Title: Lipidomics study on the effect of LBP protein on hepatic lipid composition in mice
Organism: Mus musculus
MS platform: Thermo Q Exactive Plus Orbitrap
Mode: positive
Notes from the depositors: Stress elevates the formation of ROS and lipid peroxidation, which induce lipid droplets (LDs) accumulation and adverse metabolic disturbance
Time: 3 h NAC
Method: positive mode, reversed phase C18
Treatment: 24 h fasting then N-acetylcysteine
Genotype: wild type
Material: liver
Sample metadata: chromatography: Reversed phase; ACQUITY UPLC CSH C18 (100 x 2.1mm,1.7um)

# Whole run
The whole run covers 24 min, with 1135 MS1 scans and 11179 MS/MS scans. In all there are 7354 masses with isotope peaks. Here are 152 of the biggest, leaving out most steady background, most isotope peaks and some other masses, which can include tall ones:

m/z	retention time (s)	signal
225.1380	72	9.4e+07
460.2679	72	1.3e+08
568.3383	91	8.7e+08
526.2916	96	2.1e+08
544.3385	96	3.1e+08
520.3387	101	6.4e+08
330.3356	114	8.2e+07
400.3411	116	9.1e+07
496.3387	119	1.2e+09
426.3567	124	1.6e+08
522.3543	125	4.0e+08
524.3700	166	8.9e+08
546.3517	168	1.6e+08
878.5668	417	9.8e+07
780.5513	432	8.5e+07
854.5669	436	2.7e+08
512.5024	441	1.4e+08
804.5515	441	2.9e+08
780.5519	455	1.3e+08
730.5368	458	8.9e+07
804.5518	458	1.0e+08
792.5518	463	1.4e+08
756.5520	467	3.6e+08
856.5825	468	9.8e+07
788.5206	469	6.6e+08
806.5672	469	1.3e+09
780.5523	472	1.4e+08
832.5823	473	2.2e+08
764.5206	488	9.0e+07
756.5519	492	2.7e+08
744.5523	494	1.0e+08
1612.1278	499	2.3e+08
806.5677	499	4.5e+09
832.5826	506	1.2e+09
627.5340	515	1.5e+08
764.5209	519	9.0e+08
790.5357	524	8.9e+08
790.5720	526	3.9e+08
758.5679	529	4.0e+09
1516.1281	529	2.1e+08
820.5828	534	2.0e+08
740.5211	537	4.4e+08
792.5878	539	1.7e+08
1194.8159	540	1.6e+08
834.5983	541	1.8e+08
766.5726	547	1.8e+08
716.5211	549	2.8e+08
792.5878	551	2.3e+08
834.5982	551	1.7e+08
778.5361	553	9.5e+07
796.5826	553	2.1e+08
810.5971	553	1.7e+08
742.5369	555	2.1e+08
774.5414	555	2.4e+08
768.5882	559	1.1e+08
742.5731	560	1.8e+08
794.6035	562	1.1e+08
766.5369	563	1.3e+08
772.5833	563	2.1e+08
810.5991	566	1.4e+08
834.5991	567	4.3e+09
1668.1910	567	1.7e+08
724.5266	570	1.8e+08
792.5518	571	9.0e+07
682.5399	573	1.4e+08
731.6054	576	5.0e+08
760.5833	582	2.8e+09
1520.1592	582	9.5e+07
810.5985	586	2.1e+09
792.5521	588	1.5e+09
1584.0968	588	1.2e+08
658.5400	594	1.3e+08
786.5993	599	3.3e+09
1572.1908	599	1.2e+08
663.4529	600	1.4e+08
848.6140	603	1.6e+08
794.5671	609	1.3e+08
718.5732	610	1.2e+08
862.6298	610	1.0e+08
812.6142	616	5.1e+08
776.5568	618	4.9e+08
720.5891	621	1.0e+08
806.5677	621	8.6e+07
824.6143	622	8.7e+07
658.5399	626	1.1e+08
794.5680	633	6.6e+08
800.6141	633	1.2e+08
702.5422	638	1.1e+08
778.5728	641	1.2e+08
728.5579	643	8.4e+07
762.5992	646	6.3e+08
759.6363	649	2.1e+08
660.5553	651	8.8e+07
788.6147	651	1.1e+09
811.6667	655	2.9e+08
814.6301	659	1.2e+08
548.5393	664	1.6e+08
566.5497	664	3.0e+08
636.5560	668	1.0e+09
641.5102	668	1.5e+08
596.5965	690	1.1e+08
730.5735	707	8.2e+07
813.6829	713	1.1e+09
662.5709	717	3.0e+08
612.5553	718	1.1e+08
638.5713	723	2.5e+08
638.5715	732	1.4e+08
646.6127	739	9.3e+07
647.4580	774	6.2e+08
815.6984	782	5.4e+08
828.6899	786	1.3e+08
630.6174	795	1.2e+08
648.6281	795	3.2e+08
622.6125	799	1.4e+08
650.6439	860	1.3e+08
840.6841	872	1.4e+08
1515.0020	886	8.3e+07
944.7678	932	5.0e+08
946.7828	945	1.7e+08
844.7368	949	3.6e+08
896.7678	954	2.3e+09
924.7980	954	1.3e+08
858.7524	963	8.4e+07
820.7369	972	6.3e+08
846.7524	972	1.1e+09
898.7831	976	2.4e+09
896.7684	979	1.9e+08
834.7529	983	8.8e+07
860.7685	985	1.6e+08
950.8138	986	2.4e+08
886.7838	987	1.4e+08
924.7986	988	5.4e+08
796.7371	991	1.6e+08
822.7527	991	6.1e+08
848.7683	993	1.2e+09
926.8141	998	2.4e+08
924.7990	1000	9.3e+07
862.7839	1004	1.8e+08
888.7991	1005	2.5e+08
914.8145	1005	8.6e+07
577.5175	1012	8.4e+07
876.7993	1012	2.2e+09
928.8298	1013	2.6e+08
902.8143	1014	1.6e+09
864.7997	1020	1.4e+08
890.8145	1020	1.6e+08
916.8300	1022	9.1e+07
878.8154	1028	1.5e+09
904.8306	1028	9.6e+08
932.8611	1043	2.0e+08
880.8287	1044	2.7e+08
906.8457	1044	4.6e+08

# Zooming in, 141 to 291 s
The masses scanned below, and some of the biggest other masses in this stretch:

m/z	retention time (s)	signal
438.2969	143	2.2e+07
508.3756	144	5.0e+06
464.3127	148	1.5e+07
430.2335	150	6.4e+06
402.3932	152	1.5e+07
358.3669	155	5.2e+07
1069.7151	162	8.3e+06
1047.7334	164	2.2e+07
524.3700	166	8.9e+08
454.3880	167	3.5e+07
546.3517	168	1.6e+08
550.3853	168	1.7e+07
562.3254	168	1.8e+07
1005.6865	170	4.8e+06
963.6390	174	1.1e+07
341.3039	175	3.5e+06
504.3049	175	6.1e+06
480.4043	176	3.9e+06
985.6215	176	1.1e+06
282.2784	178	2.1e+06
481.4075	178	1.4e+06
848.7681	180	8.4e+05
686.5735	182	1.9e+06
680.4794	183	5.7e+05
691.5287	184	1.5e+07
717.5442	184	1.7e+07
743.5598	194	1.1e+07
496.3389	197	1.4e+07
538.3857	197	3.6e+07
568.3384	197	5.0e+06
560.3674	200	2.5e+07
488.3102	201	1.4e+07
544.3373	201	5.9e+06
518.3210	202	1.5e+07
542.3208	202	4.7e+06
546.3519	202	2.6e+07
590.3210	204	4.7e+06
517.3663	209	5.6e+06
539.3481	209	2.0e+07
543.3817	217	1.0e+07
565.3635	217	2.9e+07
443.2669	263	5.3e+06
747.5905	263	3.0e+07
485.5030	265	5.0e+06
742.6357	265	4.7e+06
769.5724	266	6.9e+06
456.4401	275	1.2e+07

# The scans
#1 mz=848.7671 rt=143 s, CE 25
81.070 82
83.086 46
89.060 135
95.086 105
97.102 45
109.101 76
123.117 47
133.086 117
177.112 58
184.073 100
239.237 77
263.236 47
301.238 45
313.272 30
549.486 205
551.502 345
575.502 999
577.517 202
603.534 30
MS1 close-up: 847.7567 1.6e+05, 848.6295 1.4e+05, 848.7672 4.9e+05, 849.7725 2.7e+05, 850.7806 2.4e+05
Level 3: TG 50:2 | C53H98O6 | [M+NH4]+.
Annotated peaks:
81.070 C6H9+
83.086 C6H11+
95.086 C7H11+
97.102 C7H13+
109.101 C8H13+
123.117 C9H15+
239.237 C16H31O+
263.236 C18H31O+
301.238 C17H33O4+
551.502 C35H67O4+
575.502 C37H67O4+

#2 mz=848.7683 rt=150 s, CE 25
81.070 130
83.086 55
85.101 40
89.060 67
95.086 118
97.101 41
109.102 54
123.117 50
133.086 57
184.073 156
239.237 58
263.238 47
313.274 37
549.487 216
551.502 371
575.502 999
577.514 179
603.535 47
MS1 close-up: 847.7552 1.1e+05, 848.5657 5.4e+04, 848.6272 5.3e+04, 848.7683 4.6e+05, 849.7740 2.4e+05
Level 3: TG 50:2 | C53H98O6 | [M+NH4]+.
Annotated peaks:
81.070 C6H9+
83.086 C6H11+
85.101 C6H13+
95.086 C7H11+
97.101 C7H13+
109.102 C8H13+
123.117 C9H15+
239.237 C16H31O+
263.238 C18H31O+
549.487 C35H65O4+
551.502 C35H67O4+
575.502 C37H67O4+
603.535 C39H71O4+

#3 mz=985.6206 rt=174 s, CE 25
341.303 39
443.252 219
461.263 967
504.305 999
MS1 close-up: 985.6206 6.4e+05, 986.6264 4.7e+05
Composition C46H96N2NaO14P2+; not identified further. Likely class: Glycerophospholipids.

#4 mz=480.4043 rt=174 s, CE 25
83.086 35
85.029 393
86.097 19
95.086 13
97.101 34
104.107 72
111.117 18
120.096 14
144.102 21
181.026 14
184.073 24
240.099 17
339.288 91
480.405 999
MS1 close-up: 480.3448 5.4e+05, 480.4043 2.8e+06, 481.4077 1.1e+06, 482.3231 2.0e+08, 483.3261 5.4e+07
Composition C29H54NO4+; not identified further. Likely class: Fatty Acyls.
Annotated peaks:
83.086 C6H11+
85.029 C4H5O2+
86.097 C5H12N+
97.101 C7H13+
104.107 C5H14NO+
111.117 C8H15+
144.102 C7H14NO2+
339.288 C21H39O3+
480.405 C29H54NO4+ precursor

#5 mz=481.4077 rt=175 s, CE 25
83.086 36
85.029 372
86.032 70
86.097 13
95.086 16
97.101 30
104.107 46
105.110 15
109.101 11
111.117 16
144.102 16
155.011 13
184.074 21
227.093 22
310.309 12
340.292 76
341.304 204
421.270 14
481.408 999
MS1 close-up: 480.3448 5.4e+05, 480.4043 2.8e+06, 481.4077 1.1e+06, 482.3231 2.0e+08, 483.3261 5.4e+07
Composition C29H54NO4+; not identified further. Likely class: Fatty Acyls. What was isolated is the M+1 isotope of that ion.

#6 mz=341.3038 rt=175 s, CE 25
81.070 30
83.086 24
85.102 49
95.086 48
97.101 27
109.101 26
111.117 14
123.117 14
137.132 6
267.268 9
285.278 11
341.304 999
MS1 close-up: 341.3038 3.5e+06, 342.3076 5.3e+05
Composition C21H41O3+; not identified further. Likely class: Glycerolipids.
Annotated peaks:
81.070 C6H9+
83.086 C6H11+
85.102 C6H13+
95.086 C7H11+
97.101 C7H13+
109.101 C8H13+
111.117 C8H15+
123.117 C9H15+
137.132 C10H17+
267.268 C18H35O+ (loss of C3H6O2)
341.304 C21H41O3+ precursor

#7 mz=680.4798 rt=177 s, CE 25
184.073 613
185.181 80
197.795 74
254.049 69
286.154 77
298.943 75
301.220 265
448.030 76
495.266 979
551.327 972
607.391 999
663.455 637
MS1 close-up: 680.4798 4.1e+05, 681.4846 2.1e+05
Composition C42H67NO4P+; not identified further. Likely class: Organic phosphoric acids and derivatives.
Annotated peaks:
184.073 C5H15NO4P+
495.266 C30H40O4P+
551.327 C34H48O4P+
607.391 C38H56O4P+ (loss of C4H11N)
663.455 C42H64O4P+ (loss of NH3)

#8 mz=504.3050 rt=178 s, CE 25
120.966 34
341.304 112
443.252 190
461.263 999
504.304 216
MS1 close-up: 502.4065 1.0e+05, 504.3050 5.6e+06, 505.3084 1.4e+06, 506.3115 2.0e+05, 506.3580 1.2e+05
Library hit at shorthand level: LPE 18:0 | C23H48NO7P | [M+Na]+. (lysophosphatidylethanolamine).
Annotated peaks:
341.304 C21H41O3+
443.252 C21H41NaO6P+ (loss of C2H7NO)
461.263 C21H43NaO7P+ (loss of C2H5N)
504.304 C23H48NNaO7P+ precursor

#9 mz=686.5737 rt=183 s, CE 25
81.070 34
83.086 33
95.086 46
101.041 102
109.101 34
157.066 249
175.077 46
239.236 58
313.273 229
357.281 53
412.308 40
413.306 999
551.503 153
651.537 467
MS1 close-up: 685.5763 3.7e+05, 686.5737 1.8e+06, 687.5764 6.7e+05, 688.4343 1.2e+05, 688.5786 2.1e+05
The fragments point to diacylglycerol: DG 16:0_24:6, C43H72O5, [M+NH4]+.
Annotated peaks:
95.086 C7H11+
357.281 C24H37O2+
412.308 C23H42NO5+
413.306 C27H41O3+
551.503 C35H67O4+
651.537 C43H71O4+ (loss of H2O + NH3)

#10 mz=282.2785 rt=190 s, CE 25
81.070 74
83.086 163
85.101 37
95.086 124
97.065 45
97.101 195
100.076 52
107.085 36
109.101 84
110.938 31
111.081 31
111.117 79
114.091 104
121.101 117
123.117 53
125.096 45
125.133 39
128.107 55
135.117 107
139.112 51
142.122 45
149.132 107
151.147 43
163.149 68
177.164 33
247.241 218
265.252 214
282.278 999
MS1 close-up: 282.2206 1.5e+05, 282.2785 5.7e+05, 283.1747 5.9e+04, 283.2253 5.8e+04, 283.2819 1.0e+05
[M+H]+ of FA 18:1 amide, C18H35NO; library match, given at the level the spectrum supports.
Annotated peaks:
81.070 C6H9+
83.086 C6H11+
85.101 C6H13+
95.086 C7H11+
97.065 C6H9O+
97.101 C7H13+
100.076 C5H10NO+
107.085 C8H11+
109.101 C8H13+
111.081 C7H11O+
111.117 C8H15+
114.091 C6H12NO+
121.101 C9H13+
123.117 C9H15+
125.096 C8H13O+
125.133 C9H17+
128.107 C7H14NO+
135.117 C10H15+
139.112 C9H15O+
142.122 C8H16NO+
149.132 C11H17+
247.241 C18H31+ (loss of H2O + NH3)
282.278 C18H36NO+ precursor

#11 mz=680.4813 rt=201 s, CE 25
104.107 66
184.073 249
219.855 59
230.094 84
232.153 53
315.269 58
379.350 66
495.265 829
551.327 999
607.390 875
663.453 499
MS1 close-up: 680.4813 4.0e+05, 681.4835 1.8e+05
Composition C42H67NO4P+; not identified further. Likely class: Organic phosphoric acids and derivatives.
Annotated peaks:
184.073 C5H15NO4P+
230.094 C10H17NO3P+
315.269 C22H35O+
495.265 C30H40O4P+
551.327 C34H48O4P+
607.390 C38H56O4P+ (loss of C4H11N)
663.453 C42H64O4P+ (loss of NH3)

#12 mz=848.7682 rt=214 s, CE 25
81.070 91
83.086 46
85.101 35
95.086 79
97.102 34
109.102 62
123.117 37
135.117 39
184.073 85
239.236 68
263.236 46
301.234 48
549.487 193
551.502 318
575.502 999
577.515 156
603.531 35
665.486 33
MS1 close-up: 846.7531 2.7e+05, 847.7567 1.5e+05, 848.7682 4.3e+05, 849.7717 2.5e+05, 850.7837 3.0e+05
Level 3: TG 50:2 | C53H98O6 | [M+NH4]+.
Annotated peaks:
81.070 C6H9+
83.086 C6H11+
95.086 C7H11+
109.102 C8H13+
239.236 C16H31O+
549.487 C35H65O4+
575.502 C37H67O4+

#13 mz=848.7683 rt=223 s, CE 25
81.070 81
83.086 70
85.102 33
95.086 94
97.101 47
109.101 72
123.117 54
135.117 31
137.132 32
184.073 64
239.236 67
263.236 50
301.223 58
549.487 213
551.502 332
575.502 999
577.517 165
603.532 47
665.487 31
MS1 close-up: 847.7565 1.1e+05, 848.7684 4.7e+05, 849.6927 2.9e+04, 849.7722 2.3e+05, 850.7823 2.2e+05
triacylglycerol; TG 50:2; C53H98O6; [M+NH4]+.
Annotated peaks:
81.070 C6H9+
83.086 C6H11+
95.086 C7H11+
97.101 C7H13+
109.101 C8H13+
123.117 C9H15+
239.236 C16H31O+
263.236 C18H31O+
549.487 C35H65O4+
551.502 C35H67O4+
575.502 C37H67O4+

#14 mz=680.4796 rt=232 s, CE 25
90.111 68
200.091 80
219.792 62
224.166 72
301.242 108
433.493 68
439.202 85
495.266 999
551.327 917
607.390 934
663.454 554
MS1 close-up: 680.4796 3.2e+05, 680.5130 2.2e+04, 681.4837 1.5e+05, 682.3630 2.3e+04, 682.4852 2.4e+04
Likely Tris(2,4-di-tert-butylphenyl)phosphate, CC(C)(C)c1ccc(OP(=O)(Oc2ccc(C(C)(C)C)cc2C(C)(C)C)Oc2ccc(C(C)(C)C)cc2C(C)(C)C)c(C(C)(C)C)c1 or a close isomer (C42H63O4P, [M+NH4]+). Likely class: Organic phosphoric acids and derivatives.
Annotated peaks:
495.266 C30H40O4P+
551.327 C34H48O4P+
607.390 C38H56O4P+ (loss of C4H11N)
663.454 C42H64O4P+ (loss of NH3)
Ranked candidates for C42H63O4P [M+NH4]+:
Tris(2,4-di-tert-butylphenyl)phosphate, CC(C)(C)c1ccc(OP(=O)(Oc2ccc(C(C)(C)C)cc2C(C)(C)C)Oc2ccc(C(C)(C)C)cc2C(C)(C)C)c(C(C)(C)C)c1: 0.35
tris(3,5-ditert-butylphenyl) phosphate, CC(C)(C)c1cc(OP(=O)(Oc2cc(C(C)(C)C)cc(C(C)(C)C)c2)Oc2cc(C(C)(C)C)cc(C(C)(C)C)c2)cc(C(C)(C)C)c1: 0.04
other: 0.61

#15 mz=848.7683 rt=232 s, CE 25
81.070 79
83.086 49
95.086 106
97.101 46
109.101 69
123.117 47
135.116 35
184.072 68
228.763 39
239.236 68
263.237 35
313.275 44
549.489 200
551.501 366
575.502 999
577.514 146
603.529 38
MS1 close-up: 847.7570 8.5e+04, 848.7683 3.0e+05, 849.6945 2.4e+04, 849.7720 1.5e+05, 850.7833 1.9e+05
triacylglycerol; TG 50:2; C53H98O6; [M+NH4]+.
Annotated peaks:
81.070 C6H9+
83.086 C6H11+
95.086 C7H11+
97.101 C7H13+
109.101 C8H13+
123.117 C9H15+
313.275 C19H37O3+
549.489 C35H65O4+

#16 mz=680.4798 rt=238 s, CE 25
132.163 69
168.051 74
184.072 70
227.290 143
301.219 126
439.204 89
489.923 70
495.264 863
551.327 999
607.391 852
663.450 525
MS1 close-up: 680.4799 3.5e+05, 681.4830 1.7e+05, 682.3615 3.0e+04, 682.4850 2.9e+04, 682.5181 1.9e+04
Composition C42H67NO4P+; not identified further. This ion alone may not settle the call.

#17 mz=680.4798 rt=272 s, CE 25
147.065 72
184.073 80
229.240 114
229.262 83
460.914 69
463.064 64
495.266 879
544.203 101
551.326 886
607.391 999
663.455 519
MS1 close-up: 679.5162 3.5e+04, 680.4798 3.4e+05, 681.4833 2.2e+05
Likely Tris(2,4-di-tert-butylphenyl)phosphate, CC(C)(C)c1ccc(OP(=O)(Oc2ccc(C(C)(C)C)cc2C(C)(C)C)Oc2ccc(C(C)(C)C)cc2C(C)(C)C)c(C(C)(C)C)c1 or a close isomer (C42H63O4P, [M+NH4]+). Likely class: Organic phosphoric acids and derivatives.
Annotated peaks:
184.073 C5H15NO4P+
495.266 C30H40O4P+
607.391 C38H56O4P+ (loss of C4H11N)
663.455 C42H64O4P+ (loss of NH3)
Ranked candidates for C42H63O4P [M+NH4]+:
Tris(2,4-di-tert-butylphenyl)phosphate, CC(C)(C)c1ccc(OP(=O)(Oc2ccc(C(C)(C)C)cc2C(C)(C)C)Oc2ccc(C(C)(C)C)cc2C(C)(C)C)c(C(C)(C)C)c1: 0.35
tris(3,5-ditert-butylphenyl) phosphate, CC(C)(C)c1cc(OP(=O)(Oc2cc(C(C)(C)C)cc(C(C)(C)C)c2)Oc2cc(C(C)(C)C)cc(C(C)(C)C)c2)cc(C(C)(C)C)c1: 0.04
other: 0.61

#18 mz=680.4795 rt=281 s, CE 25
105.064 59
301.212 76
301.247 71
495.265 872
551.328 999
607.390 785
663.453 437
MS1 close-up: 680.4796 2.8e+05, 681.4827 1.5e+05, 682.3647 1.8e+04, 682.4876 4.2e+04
Likely Tris(2,4-di-tert-butylphenyl)phosphate, CC(C)(C)c1ccc(OP(=O)(Oc2ccc(C(C)(C)C)cc2C(C)(C)C)Oc2ccc(C(C)(C)C)cc2C(C)(C)C)c(C(C)(C)C)c1 or a close isomer (C42H63O4P, [M+NH4]+). Likely class: Organic phosphoric acids and derivatives.
Annotated peaks:
495.265 C30H40O4P+
551.328 C34H48O4P+
607.390 C38H56O4P+ (loss of C4H11N)
663.453 C42H64O4P+ (loss of NH3)
Ranked candidates for C42H63O4P [M+NH4]+:
Tris(2,4-di-tert-butylphenyl)phosphate, CC(C)(C)c1ccc(OP(=O)(Oc2ccc(C(C)(C)C)cc2C(C)(C)C)Oc2ccc(C(C)(C)C)cc2C(C)(C)C)c(C(C)(C)C)c1: 0.35
tris(3,5-ditert-butylphenyl) phosphate, CC(C)(C)c1cc(OP(=O)(Oc2cc(C(C)(C)C)cc(C(C)(C)C)c2)Oc2cc(C(C)(C)C)cc(C(C)(C)C)c2)cc(C(C)(C)C)c1: 0.04
other: 0.61

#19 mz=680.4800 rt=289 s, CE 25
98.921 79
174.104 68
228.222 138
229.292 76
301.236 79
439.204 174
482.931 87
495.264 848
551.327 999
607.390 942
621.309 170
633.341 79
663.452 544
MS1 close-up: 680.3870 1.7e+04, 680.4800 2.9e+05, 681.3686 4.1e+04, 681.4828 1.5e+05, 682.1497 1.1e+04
Likely Tris(2,4-di-tert-butylphenyl)phosphate, CC(C)(C)c1ccc(OP(=O)(Oc2ccc(C(C)(C)C)cc2C(C)(C)C)Oc2ccc(C(C)(C)C)cc2C(C)(C)C)c(C(C)(C)C)c1 or a close isomer (C42H63O4P, [M+NH4]+). Likely class: Organic phosphoric acids and derivatives.
Annotated peaks:
439.204 C26H32O4P+
551.327 C34H48O4P+
607.390 C38H56O4P+ (loss of C4H11N)
663.452 C42H64O4P+ (loss of NH3)
Ranked candidates for C42H63O4P [M+NH4]+:
Tris(2,4-di-tert-butylphenyl)phosphate, CC(C)(C)c1ccc(OP(=O)(Oc2ccc(C(C)(C)C)cc2C(C)(C)C)Oc2ccc(C(C)(C)C)cc2C(C)(C)C)c(C(C)(C)C)c1: 0.35
tris(3,5-ditert-butylphenyl) phosphate, CC(C)(C)c1cc(OP(=O)(Oc2cc(C(C)(C)C)cc(C(C)(C)C)c2)Oc2cc(C(C)(C)C)cc(C(C)(C)C)c2)cc(C(C)(C)C)c1: 0.04
other: 0.61

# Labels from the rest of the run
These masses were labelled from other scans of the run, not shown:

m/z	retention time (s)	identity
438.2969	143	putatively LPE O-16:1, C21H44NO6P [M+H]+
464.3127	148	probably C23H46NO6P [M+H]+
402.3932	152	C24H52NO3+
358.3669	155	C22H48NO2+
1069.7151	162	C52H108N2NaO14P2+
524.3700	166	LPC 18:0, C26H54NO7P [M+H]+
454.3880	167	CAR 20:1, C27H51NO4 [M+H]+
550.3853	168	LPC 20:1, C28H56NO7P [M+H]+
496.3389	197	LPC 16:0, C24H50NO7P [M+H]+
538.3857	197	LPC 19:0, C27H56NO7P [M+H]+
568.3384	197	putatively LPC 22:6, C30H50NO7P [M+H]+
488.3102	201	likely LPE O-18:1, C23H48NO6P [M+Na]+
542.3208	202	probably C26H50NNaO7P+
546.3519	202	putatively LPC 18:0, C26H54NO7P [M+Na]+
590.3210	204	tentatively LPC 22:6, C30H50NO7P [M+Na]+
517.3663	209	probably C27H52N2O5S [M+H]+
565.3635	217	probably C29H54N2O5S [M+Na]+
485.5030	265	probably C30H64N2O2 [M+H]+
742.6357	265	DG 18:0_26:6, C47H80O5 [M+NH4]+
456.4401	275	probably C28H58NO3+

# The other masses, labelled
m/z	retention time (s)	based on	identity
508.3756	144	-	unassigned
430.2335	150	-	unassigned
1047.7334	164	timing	probably [2M+H]+ of the molecule that gives 524.3700 (LPC 18:0)
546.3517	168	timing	probably [M+Na]+ of the molecule that gives 524.3700 (LPC 18:0)
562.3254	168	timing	probably [M+K]+ of the molecule that gives 524.3700 (LPC 18:0)
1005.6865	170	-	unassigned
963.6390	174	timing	probably [2M+H]+ of the molecule that gives 504.3049 (putatively LPE 18:0)
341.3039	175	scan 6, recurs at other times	C21H41O3+ (perhaps background, or a peak's tail)
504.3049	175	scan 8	putatively LPE 18:0, C23H48NO7P [M+Na]+
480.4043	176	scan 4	C29H54NO4+
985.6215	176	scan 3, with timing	probably [2M+Na]+ of the molecule that gives 504.3049 (putatively LPE 18:0)
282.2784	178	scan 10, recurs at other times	putatively FA 18:1 amide, C18H35NO [M+H]+, usually a lab contaminant (perhaps background, or a peak's tail)
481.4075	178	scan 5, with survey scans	probably an isotope peak of 480.4043
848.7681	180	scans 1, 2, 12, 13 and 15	TG 50:2, C53H98O6 [M+NH4]+
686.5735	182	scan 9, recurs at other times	DG 16:0_24:6, C43H72O5 [M+NH4]+ (perhaps background, or a peak's tail)
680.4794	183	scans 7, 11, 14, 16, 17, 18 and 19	likely Tris(2,4-di-tert-butylphenyl)phosphate or an isomer, C42H63O4P [M+NH4]+, usually a lab contaminant
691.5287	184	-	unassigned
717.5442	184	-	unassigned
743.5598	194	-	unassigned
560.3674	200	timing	probably [M+Na]+ of the molecule that gives 538.3857 (LPC 19:0)
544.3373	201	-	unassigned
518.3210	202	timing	probably [M+Na]+ of the molecule that gives 496.3389 (LPC 16:0)
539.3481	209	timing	probably [M+Na]+ of the molecule that gives 517.3663 (C27H52N2O5S)
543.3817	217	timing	probably [M+H]+ of the molecule that gives 565.3635 (C29H54N2O5S)
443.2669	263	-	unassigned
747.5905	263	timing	probably [M+Na]+ of the molecule that gives 742.6357 (DG 18:0_26:6)
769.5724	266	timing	probably [M+2Na-H]+ of the molecule that gives 742.6357 (DG 18:0_26:6)

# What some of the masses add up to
- At 166 s, 4 masses probably come from one molecule, LPC 18:0 (C26H54NO7P): 524.3700 [M+H]+, 546.3517 [M+Na]+, 562.3254 [M+K]+ and 1047.7334 [2M+H]+.
- At 175 s, 3 masses probably come from one molecule, putatively LPE 18:0 (C23H48NO7P): 504.3049 [M+Na]+, 963.6390 [2M+H]+ and 985.6215 [2M+Na]+.
- At 197 s, 2 masses probably come from one molecule, LPC 19:0 (C27H56NO7P): 538.3857 [M+H]+ and 560.3674 [M+Na]+.
- At 197 s, 2 masses probably come from one molecule, LPC 16:0 (C24H50NO7P): 496.3389 [M+H]+ and 518.3210 [M+Na]+.
- At 209 s, 2 masses probably come from one molecule, C27H52N2O5S: 517.3663 [M+H]+ and 539.3481 [M+Na]+.
- At 217 s, 2 masses probably come from one molecule, C29H54N2O5S: 565.3635 [M+Na]+ and 543.3817 [M+H]+.
- At 265 s, 3 masses probably come from one molecule, DG 18:0_26:6 (C47H80O5): 742.6357 [M+NH4]+, 747.5905 [M+Na]+ and 769.5724 [M+2Na-H]+.